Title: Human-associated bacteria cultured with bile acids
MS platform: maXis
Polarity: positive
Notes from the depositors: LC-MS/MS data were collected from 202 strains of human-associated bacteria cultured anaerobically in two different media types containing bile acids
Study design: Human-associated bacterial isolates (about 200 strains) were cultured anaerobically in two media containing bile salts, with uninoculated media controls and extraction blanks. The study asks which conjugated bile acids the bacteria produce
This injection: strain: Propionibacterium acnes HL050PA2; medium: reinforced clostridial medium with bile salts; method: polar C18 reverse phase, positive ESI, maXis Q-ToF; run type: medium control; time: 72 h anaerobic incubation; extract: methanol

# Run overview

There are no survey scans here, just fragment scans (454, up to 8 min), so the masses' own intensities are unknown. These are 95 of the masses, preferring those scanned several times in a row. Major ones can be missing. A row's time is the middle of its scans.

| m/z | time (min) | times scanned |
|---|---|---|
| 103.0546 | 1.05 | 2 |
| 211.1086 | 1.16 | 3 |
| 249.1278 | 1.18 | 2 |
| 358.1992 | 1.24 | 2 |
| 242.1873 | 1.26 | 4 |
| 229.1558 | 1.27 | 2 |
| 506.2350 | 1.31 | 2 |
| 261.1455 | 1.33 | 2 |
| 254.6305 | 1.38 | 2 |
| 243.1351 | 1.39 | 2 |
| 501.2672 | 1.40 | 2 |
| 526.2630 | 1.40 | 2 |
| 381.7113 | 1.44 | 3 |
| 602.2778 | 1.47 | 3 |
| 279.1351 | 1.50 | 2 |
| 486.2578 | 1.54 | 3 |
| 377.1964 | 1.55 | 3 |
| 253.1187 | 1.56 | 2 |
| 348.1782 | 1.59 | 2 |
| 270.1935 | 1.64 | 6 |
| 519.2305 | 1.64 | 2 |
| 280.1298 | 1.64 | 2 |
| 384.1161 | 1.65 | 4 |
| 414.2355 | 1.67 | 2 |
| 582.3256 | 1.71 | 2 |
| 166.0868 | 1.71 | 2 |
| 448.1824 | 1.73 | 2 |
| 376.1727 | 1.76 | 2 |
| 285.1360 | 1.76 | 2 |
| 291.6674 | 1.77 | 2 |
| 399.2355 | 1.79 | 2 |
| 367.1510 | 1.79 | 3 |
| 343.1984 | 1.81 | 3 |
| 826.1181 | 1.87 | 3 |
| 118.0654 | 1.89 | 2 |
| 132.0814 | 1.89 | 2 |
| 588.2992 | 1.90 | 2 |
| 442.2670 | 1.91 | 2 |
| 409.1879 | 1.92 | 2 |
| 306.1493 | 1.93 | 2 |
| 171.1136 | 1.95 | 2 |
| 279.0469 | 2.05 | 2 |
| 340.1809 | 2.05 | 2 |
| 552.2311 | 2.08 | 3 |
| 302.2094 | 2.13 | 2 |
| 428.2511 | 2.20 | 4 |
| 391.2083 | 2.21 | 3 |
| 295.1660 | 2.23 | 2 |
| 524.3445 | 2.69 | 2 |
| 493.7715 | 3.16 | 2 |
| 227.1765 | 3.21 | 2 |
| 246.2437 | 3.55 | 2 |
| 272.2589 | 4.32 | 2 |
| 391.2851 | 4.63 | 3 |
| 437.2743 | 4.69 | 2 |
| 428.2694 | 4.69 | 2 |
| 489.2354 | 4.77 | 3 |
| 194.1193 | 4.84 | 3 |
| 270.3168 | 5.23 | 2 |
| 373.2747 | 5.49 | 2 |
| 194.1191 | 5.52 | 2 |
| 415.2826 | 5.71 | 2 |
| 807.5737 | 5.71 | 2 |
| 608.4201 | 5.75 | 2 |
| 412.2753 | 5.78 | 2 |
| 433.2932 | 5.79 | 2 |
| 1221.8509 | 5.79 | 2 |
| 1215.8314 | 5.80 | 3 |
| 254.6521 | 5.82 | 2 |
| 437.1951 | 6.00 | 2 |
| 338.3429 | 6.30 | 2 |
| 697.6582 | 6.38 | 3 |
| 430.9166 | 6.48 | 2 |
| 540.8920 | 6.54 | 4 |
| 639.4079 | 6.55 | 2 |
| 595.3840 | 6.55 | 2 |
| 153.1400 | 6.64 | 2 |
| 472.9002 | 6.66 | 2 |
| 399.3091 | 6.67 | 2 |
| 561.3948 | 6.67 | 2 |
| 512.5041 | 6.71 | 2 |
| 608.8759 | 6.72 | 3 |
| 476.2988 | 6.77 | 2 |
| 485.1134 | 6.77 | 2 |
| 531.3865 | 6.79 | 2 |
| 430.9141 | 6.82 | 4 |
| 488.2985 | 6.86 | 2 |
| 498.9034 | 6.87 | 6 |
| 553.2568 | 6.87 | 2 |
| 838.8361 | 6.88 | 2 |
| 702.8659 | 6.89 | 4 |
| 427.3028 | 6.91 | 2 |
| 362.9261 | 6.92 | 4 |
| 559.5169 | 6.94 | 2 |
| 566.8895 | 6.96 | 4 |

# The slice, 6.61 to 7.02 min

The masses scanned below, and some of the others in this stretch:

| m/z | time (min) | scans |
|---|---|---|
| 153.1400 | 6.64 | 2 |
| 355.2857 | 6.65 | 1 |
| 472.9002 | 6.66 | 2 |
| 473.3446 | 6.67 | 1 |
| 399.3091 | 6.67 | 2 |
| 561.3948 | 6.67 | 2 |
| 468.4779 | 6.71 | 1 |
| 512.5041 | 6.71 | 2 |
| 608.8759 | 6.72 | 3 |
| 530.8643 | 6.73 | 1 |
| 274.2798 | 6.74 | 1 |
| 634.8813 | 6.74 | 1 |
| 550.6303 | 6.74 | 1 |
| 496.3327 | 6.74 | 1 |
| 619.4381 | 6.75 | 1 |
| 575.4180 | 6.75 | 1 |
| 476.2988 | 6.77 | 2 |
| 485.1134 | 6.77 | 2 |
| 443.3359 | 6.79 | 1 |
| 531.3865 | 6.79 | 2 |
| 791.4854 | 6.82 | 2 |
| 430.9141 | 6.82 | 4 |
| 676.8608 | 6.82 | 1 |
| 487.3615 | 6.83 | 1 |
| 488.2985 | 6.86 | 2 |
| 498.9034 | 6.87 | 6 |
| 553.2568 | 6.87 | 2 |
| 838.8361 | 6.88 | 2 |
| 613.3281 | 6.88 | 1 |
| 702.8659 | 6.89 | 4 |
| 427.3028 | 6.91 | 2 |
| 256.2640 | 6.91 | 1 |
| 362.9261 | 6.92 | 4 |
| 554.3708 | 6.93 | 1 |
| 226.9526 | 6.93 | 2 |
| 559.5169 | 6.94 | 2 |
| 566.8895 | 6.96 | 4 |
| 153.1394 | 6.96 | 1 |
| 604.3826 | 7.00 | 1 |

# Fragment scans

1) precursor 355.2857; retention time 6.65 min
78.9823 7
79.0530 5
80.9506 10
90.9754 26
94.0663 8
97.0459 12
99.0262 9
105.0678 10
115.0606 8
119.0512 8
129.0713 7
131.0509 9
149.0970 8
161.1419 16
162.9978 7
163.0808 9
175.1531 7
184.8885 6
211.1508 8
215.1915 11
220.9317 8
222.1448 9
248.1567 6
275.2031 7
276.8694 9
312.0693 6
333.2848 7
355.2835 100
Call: Ion formula probably C21H39O4+. A better scan would help confirm this.

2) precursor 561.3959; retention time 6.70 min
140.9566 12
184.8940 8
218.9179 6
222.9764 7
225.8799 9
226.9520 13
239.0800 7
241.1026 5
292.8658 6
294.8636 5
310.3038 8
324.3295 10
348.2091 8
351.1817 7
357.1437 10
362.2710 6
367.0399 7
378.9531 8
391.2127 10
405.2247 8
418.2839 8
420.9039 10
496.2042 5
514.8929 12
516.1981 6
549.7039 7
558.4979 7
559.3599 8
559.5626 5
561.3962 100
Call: Ion formula probably C28H58NaO9+. A better scan would help confirm this.

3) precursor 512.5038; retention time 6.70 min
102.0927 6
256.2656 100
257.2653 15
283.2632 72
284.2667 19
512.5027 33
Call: Composition C32H66NO3+; not identified further. A better scan would help confirm this.

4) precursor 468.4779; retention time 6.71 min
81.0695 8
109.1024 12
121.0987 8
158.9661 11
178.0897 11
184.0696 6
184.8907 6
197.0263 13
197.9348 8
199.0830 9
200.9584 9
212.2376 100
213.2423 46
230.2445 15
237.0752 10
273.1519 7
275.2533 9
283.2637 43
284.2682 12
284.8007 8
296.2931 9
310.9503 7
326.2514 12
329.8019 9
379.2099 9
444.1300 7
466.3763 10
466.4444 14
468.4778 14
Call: Ion formula probably C30H62NO2+.

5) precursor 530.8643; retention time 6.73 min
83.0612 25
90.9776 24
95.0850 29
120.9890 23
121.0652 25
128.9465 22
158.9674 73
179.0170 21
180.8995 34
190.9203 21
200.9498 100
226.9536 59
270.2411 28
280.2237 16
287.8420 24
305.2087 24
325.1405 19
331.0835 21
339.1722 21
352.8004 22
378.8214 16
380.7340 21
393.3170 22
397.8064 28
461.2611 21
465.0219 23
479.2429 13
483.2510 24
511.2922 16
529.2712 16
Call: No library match. No confident formula. By mass alone: 121.0652 C8H9O+, 95.0850 C7H11+, 83.0612 C4H7N2+.

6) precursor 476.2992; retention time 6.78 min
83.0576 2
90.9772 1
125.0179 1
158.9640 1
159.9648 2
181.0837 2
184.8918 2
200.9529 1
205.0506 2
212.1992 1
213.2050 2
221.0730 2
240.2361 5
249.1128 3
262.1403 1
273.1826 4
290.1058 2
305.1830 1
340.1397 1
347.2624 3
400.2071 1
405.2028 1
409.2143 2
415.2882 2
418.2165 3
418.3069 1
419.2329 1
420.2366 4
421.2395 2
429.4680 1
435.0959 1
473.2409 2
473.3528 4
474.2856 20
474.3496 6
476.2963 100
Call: Ion formula probably C25H43NNaO6+. A better scan would help confirm this.

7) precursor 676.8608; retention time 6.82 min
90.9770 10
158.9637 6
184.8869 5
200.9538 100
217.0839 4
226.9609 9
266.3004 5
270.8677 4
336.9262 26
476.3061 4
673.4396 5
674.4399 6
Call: Likely inorganic or metal-containing ion.

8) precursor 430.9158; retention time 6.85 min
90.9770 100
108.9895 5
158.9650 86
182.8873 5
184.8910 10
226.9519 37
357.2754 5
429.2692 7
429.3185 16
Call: Likely salt cluster ion.

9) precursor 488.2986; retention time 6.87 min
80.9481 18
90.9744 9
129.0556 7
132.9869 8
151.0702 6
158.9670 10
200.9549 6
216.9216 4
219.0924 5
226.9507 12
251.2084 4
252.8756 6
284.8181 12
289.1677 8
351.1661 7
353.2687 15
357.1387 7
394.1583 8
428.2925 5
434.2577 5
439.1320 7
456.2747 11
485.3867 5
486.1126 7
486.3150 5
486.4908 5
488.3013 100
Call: Ion formula probably C26H43NNaO6+. A better scan would help confirm this.

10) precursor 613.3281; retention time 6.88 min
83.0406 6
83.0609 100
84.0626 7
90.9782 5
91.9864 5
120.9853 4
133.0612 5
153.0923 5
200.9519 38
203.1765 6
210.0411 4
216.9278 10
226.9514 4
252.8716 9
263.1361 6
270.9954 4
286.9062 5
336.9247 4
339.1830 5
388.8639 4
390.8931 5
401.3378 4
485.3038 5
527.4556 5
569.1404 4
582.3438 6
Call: Ion formula probably C34H37N12+. A better scan would help confirm this.
Assigned peaks: m/z 83.0609 C4H7N2+

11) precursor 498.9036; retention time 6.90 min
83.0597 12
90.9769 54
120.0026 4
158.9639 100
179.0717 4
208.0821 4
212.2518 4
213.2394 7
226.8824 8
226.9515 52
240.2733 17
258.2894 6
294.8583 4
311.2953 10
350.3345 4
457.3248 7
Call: Likely salt cluster ion.

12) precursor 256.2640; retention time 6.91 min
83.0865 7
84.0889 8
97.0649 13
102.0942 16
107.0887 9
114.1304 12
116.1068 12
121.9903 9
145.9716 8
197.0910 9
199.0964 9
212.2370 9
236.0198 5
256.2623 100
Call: Composition C16H34NO+; not identified further. A better scan would help confirm this.

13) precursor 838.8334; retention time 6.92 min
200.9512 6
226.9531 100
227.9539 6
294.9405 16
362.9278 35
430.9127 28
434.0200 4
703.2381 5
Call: Likely salt cluster ion.

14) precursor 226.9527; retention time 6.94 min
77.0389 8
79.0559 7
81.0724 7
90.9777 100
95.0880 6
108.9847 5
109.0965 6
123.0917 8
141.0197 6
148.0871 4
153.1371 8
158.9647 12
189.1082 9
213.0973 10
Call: Likely salt cluster ion. A better scan would help confirm this.

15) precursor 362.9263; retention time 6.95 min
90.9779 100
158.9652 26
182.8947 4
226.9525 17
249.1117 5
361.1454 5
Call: Likely salt cluster ion.

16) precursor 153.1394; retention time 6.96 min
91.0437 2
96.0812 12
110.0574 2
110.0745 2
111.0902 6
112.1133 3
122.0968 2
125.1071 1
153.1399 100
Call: Composition C9H17N2+; not identified further.

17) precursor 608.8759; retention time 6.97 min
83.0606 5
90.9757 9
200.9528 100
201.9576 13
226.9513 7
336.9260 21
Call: Likely inorganic or metal-containing ion.

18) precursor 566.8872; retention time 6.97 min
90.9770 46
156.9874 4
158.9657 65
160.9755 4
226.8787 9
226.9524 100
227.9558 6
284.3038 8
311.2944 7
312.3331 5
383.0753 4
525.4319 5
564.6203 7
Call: Likely salt cluster ion.

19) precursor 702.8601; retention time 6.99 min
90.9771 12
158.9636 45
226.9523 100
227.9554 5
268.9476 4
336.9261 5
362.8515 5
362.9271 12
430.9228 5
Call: Likely salt cluster ion.

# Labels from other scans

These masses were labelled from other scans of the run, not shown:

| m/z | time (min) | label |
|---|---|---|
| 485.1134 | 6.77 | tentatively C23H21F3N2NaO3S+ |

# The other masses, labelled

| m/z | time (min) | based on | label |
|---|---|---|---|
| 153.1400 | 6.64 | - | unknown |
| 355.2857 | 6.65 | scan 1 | tentatively C21H39O4+, in a PEG-type series, so probably a contaminant |
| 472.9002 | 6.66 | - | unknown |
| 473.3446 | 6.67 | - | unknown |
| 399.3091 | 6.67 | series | likely an ethoxylated polymer, one of a series with steps of C2H4O |
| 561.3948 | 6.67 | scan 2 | tentatively C28H58NaO9+ |
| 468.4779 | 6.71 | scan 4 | tentatively C30H62NO2+ |
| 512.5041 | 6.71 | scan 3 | probably C32H66NO3+ |
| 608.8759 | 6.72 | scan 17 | probably an inorganic or metal-containing ion |
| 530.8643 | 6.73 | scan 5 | unknown |
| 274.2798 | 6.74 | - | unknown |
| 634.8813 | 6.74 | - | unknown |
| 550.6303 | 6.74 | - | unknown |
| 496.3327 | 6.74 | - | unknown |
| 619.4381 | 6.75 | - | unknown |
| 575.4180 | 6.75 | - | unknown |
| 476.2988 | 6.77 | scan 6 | tentatively C25H43NNaO6+ |
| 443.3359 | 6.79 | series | likely an ethoxylated polymer, one of a series with steps of C2H4O |
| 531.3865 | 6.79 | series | likely an ethoxylated polymer, one of a series with steps of C2H4O |
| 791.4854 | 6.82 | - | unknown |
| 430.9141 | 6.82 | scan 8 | probably a salt cluster ion |
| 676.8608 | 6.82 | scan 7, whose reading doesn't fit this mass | unknown |
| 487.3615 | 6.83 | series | likely an ethoxylated polymer, one of a series with steps of C2H4O |
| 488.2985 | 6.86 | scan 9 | tentatively C26H43NNaO6+ |
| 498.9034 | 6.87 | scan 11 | probably a salt cluster ion |
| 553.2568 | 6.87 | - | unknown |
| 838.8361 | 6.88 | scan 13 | probably a salt cluster ion |
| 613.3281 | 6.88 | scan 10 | tentatively C34H37N12+ |
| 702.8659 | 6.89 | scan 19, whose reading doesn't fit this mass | unknown |
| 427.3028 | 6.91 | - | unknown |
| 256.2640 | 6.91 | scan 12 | probably C16H34NO+ |
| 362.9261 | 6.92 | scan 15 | probably a salt cluster ion |
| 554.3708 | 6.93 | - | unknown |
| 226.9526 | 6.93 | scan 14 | probably a salt cluster ion |
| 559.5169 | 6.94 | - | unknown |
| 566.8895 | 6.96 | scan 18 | probably a salt cluster ion |
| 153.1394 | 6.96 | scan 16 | probably C9H17N2+ |
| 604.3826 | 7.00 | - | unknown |